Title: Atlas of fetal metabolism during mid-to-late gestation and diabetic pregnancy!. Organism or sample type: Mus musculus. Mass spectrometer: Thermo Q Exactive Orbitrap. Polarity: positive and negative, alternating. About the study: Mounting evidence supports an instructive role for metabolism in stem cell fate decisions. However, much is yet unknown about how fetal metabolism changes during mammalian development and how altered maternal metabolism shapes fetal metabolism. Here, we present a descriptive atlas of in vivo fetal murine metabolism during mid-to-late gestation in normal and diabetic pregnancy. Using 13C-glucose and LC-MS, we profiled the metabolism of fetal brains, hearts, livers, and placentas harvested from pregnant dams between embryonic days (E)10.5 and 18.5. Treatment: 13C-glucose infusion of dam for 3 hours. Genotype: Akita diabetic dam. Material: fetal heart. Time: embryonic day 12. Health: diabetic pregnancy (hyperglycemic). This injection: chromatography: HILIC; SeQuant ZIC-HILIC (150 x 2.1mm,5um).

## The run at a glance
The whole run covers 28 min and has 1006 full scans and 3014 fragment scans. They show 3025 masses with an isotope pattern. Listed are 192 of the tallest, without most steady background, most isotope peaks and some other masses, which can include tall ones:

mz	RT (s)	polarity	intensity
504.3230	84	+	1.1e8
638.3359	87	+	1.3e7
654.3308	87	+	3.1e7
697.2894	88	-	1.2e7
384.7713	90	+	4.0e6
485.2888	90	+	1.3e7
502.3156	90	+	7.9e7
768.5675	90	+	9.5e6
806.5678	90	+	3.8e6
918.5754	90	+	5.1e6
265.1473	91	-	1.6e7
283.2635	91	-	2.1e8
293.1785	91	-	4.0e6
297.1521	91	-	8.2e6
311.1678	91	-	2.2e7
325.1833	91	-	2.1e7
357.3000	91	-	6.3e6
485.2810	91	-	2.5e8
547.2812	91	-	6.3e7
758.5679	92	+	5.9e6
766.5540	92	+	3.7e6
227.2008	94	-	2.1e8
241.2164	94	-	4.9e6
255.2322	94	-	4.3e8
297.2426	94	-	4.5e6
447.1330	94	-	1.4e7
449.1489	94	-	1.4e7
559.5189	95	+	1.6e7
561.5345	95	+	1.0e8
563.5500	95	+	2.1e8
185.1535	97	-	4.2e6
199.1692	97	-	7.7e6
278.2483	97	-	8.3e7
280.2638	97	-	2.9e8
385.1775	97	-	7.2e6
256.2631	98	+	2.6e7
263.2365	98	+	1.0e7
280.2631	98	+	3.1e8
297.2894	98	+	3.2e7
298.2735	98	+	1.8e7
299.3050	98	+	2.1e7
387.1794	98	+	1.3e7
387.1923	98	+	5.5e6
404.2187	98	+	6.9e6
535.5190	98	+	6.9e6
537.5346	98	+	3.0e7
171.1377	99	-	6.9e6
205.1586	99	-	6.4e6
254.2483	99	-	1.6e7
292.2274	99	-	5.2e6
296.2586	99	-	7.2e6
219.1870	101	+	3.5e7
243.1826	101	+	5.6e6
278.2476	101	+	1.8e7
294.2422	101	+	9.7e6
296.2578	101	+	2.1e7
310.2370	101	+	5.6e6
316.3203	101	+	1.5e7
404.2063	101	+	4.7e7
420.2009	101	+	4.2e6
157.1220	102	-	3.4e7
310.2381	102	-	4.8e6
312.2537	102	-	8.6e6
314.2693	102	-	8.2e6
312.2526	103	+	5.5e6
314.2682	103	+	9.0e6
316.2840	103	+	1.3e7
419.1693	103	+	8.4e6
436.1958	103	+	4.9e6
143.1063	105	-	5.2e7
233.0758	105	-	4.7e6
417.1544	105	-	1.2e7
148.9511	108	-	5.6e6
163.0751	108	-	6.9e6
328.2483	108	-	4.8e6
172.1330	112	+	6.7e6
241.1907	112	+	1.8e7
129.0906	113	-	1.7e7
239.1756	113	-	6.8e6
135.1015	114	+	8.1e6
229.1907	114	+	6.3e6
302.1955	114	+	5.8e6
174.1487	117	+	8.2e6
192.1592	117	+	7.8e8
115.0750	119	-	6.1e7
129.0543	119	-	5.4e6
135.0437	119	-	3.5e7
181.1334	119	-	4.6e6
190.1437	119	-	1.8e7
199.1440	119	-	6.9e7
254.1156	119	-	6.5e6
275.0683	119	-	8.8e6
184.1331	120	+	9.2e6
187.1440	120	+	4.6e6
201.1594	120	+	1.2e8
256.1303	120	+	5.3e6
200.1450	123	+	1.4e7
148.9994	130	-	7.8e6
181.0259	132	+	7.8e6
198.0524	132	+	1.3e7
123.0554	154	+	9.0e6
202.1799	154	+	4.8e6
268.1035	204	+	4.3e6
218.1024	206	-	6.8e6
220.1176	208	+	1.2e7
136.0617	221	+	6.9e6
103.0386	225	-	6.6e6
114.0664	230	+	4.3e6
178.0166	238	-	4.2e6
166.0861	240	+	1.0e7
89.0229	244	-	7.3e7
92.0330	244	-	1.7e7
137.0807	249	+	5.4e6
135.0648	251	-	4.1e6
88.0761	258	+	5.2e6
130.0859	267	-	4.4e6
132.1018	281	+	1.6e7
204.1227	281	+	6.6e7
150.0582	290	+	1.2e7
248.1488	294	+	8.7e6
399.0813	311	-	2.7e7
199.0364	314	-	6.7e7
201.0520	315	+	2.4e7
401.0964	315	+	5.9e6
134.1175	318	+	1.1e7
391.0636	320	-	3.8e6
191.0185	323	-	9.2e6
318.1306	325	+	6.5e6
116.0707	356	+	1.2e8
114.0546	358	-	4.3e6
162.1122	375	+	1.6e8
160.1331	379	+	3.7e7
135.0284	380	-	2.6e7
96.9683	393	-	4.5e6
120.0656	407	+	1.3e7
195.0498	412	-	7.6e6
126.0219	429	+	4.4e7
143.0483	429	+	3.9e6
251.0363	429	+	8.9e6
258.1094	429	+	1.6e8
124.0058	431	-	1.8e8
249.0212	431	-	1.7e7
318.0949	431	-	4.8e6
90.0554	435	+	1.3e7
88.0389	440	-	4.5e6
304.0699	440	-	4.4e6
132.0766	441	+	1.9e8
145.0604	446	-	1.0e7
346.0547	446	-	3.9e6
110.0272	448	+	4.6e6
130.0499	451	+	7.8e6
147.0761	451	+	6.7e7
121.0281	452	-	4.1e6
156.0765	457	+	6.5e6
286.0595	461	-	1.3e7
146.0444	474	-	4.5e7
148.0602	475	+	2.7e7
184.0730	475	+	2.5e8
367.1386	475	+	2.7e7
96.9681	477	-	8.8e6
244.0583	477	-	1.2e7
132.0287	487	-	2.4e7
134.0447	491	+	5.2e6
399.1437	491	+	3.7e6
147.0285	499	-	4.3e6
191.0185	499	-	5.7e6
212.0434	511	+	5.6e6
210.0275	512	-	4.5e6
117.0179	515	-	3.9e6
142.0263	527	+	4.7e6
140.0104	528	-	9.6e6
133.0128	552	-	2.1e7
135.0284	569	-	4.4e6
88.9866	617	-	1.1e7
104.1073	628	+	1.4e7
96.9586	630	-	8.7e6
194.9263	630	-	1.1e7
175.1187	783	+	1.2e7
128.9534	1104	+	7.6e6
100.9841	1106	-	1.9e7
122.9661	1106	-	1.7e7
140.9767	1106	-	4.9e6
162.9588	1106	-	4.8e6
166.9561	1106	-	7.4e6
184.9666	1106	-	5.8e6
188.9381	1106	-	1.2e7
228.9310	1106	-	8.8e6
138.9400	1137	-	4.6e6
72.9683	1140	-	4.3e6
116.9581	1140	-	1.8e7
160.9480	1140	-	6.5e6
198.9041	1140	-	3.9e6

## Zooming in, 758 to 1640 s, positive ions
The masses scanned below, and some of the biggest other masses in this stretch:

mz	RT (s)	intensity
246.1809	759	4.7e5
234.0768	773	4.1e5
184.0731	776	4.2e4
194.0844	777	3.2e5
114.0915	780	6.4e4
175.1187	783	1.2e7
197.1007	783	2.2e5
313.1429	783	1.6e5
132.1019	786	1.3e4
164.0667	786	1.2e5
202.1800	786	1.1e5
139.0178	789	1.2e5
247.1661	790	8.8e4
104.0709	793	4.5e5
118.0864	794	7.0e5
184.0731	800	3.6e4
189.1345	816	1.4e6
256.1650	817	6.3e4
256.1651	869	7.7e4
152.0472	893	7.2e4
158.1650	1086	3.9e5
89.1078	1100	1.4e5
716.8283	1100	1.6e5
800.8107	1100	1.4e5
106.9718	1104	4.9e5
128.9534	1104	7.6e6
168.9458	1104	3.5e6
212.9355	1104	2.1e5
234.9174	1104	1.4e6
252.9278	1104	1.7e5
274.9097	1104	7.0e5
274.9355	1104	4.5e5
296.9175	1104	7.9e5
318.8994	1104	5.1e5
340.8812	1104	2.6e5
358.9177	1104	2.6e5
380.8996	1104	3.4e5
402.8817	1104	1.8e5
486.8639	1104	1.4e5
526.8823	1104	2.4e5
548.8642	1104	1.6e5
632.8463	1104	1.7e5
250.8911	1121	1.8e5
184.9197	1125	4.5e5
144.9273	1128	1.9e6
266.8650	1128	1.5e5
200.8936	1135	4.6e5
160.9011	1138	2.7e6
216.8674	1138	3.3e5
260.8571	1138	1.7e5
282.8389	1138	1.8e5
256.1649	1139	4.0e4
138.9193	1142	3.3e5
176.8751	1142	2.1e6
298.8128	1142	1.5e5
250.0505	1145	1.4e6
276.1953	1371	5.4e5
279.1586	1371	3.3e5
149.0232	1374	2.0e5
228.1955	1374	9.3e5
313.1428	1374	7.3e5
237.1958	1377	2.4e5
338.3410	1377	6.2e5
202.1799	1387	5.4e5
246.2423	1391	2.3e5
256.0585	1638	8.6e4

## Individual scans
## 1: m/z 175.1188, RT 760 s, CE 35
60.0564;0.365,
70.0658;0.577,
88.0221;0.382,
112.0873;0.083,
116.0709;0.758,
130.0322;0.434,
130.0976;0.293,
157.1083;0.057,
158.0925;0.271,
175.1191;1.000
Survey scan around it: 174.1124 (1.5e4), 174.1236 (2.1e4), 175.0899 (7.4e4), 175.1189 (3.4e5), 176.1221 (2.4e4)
Tentatively Arginine, NC(N)=NCCCC(N)C(=O)O (C6H14N4O2, [M+H]+). Likely class: Carboxylic acids and derivatives.
Assigned peaks:
- 175.1191: precursor
- 158.0925: C6H12N3O2+ (loss of NH3)
- 157.1083: C6H13N4O+ (loss of H2O)
- 130.0976: C5H12N3O+ (loss of CH3NO)
- 116.0709: C5H10NO2+ (loss of CH5N3)
- 112.0873: C5H10N3+ (loss of CH5NO2)
- 70.0658: C4H8N+
Structure candidates for C6H14N4O2 [M+H]+, most likely first:
- Arginine, NC(N)=NCCCC(N)C(=O)O, p=69%
- something else, p=31%

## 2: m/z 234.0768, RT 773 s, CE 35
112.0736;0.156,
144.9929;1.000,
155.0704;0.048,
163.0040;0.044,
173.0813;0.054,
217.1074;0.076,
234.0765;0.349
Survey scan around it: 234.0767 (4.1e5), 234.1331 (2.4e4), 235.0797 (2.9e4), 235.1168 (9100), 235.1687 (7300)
Tentatively C[N+](C)(CCO)CCCS(=O)(=O)[O-] (C7H17NO4S, [M+Na]+). Likely class: Organic sulfonic acids and derivatives.
Assigned peaks:
- 234.0765: precursor
- 163.0040: C3H8NaO4S+ (loss of C4H9N)
- 144.9929: C3H6NaO3S+ (loss of C4H11NO)
- 112.0736: C4H11NNaO+
Structure candidates for C7H17NO4S [M+Na]+, most likely first:
- C[N+](C)(CCO)CCCS(=O)(=O)[O-], p=58%
- something else, p=42%

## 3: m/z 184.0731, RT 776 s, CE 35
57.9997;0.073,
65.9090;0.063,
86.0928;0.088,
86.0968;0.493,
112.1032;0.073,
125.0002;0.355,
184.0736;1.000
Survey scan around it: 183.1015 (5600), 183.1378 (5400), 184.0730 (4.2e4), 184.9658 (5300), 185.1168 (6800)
Best ion formula, uncertain: C5H15NO4P+.
Assigned peaks:
- 184.0736: precursor
- 125.0002: C2H6O4P+ (loss of C3H9N)
- 86.0968: C5H12N+ (loss of H3PO4)

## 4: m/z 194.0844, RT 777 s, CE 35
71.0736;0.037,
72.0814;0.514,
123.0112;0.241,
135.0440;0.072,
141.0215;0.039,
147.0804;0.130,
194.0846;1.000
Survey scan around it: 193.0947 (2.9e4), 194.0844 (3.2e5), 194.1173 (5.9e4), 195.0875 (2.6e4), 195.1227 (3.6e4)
Best ion formula, uncertain: C7H16NO3S+.
Assigned peaks:
- 194.0846: precursor
- 123.0112: C3H7O3S+ (loss of C4H9N)
- 72.0814: C4H10N+

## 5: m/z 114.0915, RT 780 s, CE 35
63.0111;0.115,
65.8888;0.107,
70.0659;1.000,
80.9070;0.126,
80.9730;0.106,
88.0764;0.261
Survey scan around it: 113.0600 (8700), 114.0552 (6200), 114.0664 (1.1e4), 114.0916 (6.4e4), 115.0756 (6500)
Likely formula C6H11NO ([M+H]+, ion C6H12NO+).
Assigned peaks:
- 88.0764: C4H10NO+ (loss of C2H2)
- 70.0659: C4H8N+ (loss of C2H4O)
Structure candidates for C6H11NO [M+H]+, most likely first:
- 2,4,5-trimethyl-2,5-dihydro-1,3-oxazole, CC1=NC(C)OC1C, p=28%
- something else, p=72%

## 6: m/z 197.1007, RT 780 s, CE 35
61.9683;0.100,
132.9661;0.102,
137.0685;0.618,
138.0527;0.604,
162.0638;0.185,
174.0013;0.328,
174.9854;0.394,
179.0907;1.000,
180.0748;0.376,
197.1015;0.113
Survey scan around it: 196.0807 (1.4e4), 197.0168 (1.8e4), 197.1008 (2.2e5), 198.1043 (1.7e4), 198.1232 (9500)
This mass peaks at the same time as that of scan 1, and the two masses fit one molecule, C6H14N4O2, as [M+H]+ there and [M+Na]+ here. [M+Na]+ of C6H14N4O2, probably Arginine, NC(N)=NCCCC(N)C(=O)O. Likely class: Carboxylic acids and derivatives.
Assigned peaks:
- 197.1015: precursor
- 180.0748: C6H11N3NaO2+ (loss of NH3)
- 179.0907: C6H12N4NaO+ (loss of H2O)
- 138.0527: C5H9NNaO2+ (loss of CH5N3)
- 137.0685: C5H10N2NaO+ (loss of CH4N2O)
Structure candidates for C6H14N4O2 [M+Na]+, most likely first:
- Arginine, NC(N)=NCCCC(N)C(=O)O, p=89%
- something else, p=11%

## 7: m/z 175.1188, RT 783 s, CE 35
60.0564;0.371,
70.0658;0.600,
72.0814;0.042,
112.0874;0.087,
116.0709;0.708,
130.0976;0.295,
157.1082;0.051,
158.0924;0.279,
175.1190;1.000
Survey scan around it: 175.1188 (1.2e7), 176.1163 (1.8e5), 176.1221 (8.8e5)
Elutes with scan 6, and together they fit one molecule, C6H14N4O2, as [M+Na]+ there and [M+H]+ here. C6H14N4O2, seen as [M+H]+. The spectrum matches Arginine, N=C(N)NCCCC(N)C(=O)O (MSI level 2). Compound class: Carboxylic acids and derivatives.
Assigned peaks:
- 175.1190: precursor
- 158.0924: C6H12N3O2+ (loss of NH3)
- 157.1082: C6H13N4O+ (loss of H2O)
- 130.0976: C5H12N3O+ (loss of CH3NO)
- 116.0709: C5H10NO2+ from *CCCC(N)C(=O)O
- 112.0874: C5H10N3+ (loss of CH5NO2)
- 72.0814: C4H10N+
- 70.0658: C4H8N+

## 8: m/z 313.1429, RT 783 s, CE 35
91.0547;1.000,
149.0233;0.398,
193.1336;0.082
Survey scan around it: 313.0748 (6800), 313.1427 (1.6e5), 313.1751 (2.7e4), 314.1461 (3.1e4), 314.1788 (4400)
[M+H]+ of C19H20O4; probably Benzyl butyl phthalate, CCCCOC(=O)c1ccccc1C(=O)OCc1ccccc1 or a near isomer. Likely class: Benzene and substituted derivatives.
Assigned peaks:
- 149.0233: C8H5O3+
- 91.0547: C7H7+

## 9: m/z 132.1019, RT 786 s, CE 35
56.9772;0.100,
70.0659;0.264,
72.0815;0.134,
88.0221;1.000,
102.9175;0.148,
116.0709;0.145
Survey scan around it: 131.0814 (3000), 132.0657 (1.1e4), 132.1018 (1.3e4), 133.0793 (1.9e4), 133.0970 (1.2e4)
Best ion formula, uncertain: C6H14NO2+. Much of the strong signal is not assigned to this ion. The spectrum may be mixed.

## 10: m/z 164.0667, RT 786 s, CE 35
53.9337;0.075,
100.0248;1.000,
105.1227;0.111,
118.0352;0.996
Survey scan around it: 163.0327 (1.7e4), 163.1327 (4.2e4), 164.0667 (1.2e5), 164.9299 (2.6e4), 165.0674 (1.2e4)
Likely magnesium adduct ion: MgC6H10N3O+. This scan alone may not settle the call.

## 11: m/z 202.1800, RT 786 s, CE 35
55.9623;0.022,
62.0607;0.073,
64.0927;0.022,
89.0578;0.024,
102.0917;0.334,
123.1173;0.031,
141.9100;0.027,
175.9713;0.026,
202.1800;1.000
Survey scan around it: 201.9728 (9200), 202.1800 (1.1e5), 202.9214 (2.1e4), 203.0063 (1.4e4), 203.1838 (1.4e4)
[M+H]+ of C11H23NO2, probably 4-Hydroxy-1-(2-hydroxyethyl)-2,2,6,6-tetramethylpiperidine, CC1(C)CC(O)CC(C)(C)N1CCO. Likely class: Piperidines.
Assigned peaks:
- 202.1800: precursor
- 123.1173: C9H15+
- 102.0917: C5H12NO+
- 62.0607: C2H8NO+
Structure candidates for C11H23NO2 [M+H]+, most likely first:
- 4-Hydroxy-1-(2-hydroxyethyl)-2,2,6,6-tetramethylpiperidine, CC1(C)CC(O)CC(C)(C)N1CCO, p=76%
- 1-(2-hydroxyethyl)-2,2,5,6-tetramethylpiperidin-4-ol, CC1C(O)CC(C)(C)N(CCO)C1C, p=4%
- 1-(2-hydroxyethyl)-2,2,5,5-tetramethylpiperidin-4-ol, CC1(C)CN(CCO)C(C)(C)CC1O, p=4%
- something else, p=16%

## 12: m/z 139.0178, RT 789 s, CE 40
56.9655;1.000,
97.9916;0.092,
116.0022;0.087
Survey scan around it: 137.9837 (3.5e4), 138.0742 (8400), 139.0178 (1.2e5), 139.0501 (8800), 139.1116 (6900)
Likely calcium adduct ion: CaC4H7N2O+. This scan alone may not settle the call.

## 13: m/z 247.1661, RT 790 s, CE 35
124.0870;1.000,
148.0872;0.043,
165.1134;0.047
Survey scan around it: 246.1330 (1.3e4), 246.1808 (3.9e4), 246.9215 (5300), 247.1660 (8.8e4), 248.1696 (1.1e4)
Best ion formula, uncertain: C12H19N6+.
Assigned peaks:
- 165.1134: C8H13N4+ (loss of C4H6N2)
- 148.0872: C8H10N3+ (loss of C4H9N3)
- 124.0870: C6H10N3+

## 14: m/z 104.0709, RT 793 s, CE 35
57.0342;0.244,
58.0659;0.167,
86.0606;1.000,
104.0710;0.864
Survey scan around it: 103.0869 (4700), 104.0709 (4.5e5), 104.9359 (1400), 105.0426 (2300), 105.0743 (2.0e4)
Tentatively 3-aminoisobutanoic acid, CC(CN)C(=O)O (C4H9NO2, [M+H]+).
Assigned peaks:
- 104.0710: precursor
- 86.0606: C4H8NO+ (loss of H2O)
- 58.0659: C3H8N+ (loss of CH2O2)
- 57.0342: C3H5O+ (loss of CH5NO)
Structure candidates for C4H9NO2 [M+H]+, most likely first:
- 3-aminoisobutanoic acid, CC(CN)C(=O)O, p=62%
- something else, p=38%

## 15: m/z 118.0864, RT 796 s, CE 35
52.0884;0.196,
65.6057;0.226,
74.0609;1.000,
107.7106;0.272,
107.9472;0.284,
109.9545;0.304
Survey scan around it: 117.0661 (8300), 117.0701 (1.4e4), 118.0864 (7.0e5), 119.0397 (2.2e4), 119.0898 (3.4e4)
Composition C5H12NO2+; not identified further. Much of the strong signal is not assigned to this ion.

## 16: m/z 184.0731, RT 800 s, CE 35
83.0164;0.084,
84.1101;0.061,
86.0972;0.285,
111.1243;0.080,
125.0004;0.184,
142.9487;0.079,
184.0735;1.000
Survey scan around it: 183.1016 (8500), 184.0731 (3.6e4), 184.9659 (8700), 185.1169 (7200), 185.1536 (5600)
Composition C5H15NO4P+; not identified further. Likely class: Organic phosphoric acids and derivatives. This scan alone may not settle the call.
Assigned peaks:
- 184.0735: precursor
- 125.0004: C2H6O4P+ (loss of C3H9N)
- 86.0972: C5H12N+ (loss of H3PO4)

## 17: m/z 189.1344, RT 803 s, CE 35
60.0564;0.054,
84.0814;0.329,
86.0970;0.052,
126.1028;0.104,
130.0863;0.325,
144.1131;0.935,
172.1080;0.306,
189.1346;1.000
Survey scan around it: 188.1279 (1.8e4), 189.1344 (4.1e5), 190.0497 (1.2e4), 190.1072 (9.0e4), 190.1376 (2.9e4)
[M+H]+, C7H16N4O2, N=C(N)NCCCCC(N)C(=O)O, Homoarginine [level 2]. Compound class: Carboxylic acids and derivatives.
Assigned peaks:
- 189.1346: precursor
- 172.1080: C7H14N3O2+ (loss of NH3)
- 144.1131: C6H14N3O+ (loss of CH3NO)
- 130.0863: C6H12NO2+ from *CCCCC(N)C(=O)O
- 126.1028: C6H12N3+ (loss of CH5NO2)
- 86.0970: C5H12N+
- 84.0814: C5H10N+

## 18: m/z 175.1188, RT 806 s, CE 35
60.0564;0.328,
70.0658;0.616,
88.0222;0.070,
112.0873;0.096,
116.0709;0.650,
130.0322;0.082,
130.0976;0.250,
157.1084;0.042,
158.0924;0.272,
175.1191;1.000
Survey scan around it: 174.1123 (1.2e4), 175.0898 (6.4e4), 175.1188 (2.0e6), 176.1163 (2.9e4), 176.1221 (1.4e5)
This mass peaks at the same time as that of scan 6, and the two masses fit one molecule, C6H14N4O2, as [M+Na]+ there and [M+H]+ here. Arginine, C6H14N4O2, [M+H]+, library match (level 2). SMILES N=C(N)NCCCC(N)C(=O)O. (Carboxylic acids and derivatives).
Assigned peaks:
- 175.1191: precursor
- 158.0924: C6H12N3O2+ (loss of NH3)
- 157.1084: C6H13N4O+ (loss of H2O)
- 130.0976: C5H12N3O+ (loss of CH3NO)
- 116.0709: C5H10NO2+ from *CCCC(N)C(=O)O
- 112.0873: C5H10N3+ (loss of CH5NO2)
- 70.0658: C4H8N+

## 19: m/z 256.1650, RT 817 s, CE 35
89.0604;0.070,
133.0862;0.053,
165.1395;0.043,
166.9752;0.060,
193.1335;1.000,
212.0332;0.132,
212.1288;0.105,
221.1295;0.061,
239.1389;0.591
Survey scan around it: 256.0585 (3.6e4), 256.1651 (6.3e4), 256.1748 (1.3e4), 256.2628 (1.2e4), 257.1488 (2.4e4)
Likely formula C12H18N2O3 ([M+NH4]+, ion C12H22N3O3+).
Assigned peaks:
- 239.1389: C12H19N2O3+ (loss of NH3)
- 221.1295: C12H17N2O2+ (loss of H2O + NH3)
- 212.1288: C11H18NO3+ (loss of CH4N2)
- 193.1335: C11H17N2O+ (loss of CH5NO2)
- 165.1395: C10H17N2+ (loss of C2H5NO3)

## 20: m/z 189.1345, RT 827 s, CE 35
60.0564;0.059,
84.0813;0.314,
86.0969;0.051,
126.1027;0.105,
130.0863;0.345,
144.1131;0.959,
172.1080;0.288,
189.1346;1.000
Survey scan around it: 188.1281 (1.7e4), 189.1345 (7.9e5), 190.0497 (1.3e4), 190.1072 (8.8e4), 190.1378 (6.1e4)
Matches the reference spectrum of Homoarginine. Formula C7H16N4O2, ion [M+H]+, structure N=C(N)NCCCCC(N)C(=O)O. Compound class: Carboxylic acids and derivatives.
Assigned peaks:
- 189.1346: precursor
- 172.1080: C7H14N3O2+ (loss of NH3)
- 144.1131: C6H14N3O+ (loss of CH3NO)
- 130.0863: C6H12NO2+ from *CCCCC(N)C(=O)O
- 126.1027: C6H12N3+ (loss of CH5NO2)
- 86.0969: C5H12N+
- 84.0813: C5H10N+

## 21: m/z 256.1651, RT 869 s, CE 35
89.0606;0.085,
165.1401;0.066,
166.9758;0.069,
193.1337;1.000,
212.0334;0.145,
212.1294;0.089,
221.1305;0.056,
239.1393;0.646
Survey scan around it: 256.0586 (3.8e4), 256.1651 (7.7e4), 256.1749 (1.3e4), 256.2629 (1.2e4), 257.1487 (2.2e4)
Likely formula C12H18N2O3 ([M+NH4]+, ion C12H22N3O3+).
Assigned peaks:
- 239.1393: C12H19N2O3+ (loss of NH3)
- 212.1294: C11H18NO3+ (loss of CH4N2)
- 193.1337: C11H17N2O+ (loss of CH5NO2)

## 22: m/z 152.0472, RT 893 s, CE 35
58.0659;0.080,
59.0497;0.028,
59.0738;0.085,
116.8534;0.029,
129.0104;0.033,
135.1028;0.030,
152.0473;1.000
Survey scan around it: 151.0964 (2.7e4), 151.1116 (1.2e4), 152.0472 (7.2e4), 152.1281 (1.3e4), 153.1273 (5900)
Composition C6H11KNO+; not identified further. Another ion of the same compound would help confirm this.
Assigned peaks:
- 152.0473: precursor
- 59.0497: C3H7O+ (loss of C3H4KN)
- 58.0659: C3H8N+ (loss of C3H3KO)

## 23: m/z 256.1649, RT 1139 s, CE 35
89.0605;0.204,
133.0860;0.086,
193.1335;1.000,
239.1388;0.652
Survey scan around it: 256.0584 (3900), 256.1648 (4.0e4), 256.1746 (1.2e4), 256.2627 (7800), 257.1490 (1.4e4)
Likely formula C12H18N2O3 ([M+NH4]+, ion C12H22N3O3+).
Assigned peaks:
- 239.1388: C12H19N2O3+ (loss of NH3)
- 193.1335: C11H17N2O+ (loss of CH5NO2)

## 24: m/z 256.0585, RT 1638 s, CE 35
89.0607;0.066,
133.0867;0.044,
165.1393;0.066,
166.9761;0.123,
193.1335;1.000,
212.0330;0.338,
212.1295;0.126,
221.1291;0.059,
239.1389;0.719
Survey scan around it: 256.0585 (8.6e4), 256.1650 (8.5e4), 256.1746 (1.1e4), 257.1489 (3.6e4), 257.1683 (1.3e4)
Fragments with one fitting formula: 89.0607 C4H9O2+. No formula scored well. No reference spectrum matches. The spectrum may be mixed.

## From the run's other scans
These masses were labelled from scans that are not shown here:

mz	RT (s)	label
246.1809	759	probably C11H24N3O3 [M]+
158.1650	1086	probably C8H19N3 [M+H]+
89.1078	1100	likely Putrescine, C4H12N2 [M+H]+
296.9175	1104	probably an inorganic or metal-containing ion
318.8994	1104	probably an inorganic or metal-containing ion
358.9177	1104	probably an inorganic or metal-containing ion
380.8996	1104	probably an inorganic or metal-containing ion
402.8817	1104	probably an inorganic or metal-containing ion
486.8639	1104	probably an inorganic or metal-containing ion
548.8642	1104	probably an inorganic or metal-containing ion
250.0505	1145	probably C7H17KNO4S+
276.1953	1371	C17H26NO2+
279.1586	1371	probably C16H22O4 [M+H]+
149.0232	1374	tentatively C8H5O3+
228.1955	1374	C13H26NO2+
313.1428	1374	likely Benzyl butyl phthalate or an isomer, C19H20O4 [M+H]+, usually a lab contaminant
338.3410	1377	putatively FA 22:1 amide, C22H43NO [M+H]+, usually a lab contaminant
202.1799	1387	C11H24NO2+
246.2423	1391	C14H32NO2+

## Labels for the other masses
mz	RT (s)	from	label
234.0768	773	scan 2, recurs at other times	tentatively C[N+](C)(CCO)CCCS(=O)(=O)[O-], C7H17NO4S [M+Na]+, usually a lab contaminant (perhaps background, or a peak's tail)
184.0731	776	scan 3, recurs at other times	tentatively C5H15NO4P+ (perhaps background, or a peak's tail)
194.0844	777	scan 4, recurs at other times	tentatively C7H16NO3S+ (perhaps background, or a peak's tail)
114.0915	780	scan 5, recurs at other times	probably C6H11NO [M+H]+ (perhaps background, or a peak's tail)
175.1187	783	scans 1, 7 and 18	putatively Arginine, C6H14N4O2 [M+H]+
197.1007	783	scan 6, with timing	probably [M+Na]+ of the molecule that gives 175.1187 (putatively Arginine)
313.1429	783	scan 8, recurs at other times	likely Benzyl butyl phthalate or an isomer, C19H20O4 [M+H]+, usually a lab contaminant (perhaps background, or a peak's tail)
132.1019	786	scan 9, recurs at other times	tentatively C6H14NO2+ (the spectrum may be mixed) (perhaps background, or a peak's tail)
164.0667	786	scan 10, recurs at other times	probably a magnesium adduct ion (perhaps background, or a peak's tail)
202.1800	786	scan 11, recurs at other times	likely 4-Hydroxy-1-(2-hydroxyethyl)-2,2,6,6-tetramethylpiperidine, C11H23NO2 [M+H]+, usually a lab contaminant (perhaps background, or a peak's tail)
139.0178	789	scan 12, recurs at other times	probably a calcium adduct ion (perhaps background, or a peak's tail)
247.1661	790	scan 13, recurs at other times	tentatively C12H19N6+ (perhaps background, or a peak's tail)
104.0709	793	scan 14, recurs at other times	tentatively 3-aminoisobutanoic acid, C4H9NO2 [M+H]+ (perhaps background, or a peak's tail)
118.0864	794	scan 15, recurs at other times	probably C5H12NO2+ (the spectrum may be mixed) (perhaps background, or a peak's tail)
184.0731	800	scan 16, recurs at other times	probably C5H15NO4P+ (perhaps background, or a peak's tail)
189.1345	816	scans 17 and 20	putatively Homoarginine, C7H16N4O2 [M+H]+
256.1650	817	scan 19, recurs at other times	probably C12H18N2O3 [M+NH4]+ (perhaps background, or a peak's tail)
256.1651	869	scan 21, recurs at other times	probably C12H18N2O3 [M+NH4]+ (perhaps background, or a peak's tail)
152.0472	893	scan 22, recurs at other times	probably C6H11KNO+ (perhaps background, or a peak's tail)
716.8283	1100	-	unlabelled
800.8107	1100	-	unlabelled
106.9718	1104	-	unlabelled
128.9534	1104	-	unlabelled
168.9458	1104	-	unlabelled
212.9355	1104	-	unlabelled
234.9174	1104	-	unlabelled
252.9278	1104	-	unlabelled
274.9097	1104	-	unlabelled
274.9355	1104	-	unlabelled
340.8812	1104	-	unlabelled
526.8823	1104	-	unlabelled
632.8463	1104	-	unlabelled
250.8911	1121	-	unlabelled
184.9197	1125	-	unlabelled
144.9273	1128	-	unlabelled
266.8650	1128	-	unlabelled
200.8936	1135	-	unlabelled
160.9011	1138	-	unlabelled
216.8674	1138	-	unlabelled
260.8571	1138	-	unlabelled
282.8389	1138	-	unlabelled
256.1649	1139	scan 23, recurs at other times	probably C12H18N2O3 [M+NH4]+ (perhaps background, or a peak's tail)
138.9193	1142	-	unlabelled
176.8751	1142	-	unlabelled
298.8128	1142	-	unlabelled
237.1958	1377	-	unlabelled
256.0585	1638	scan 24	unlabelled

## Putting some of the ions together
- At 783 s, 2 masses probably come from one molecule, putatively Arginine (C6H14N4O2): 175.1187 [M+H]+ and 197.1007 [M+Na]+.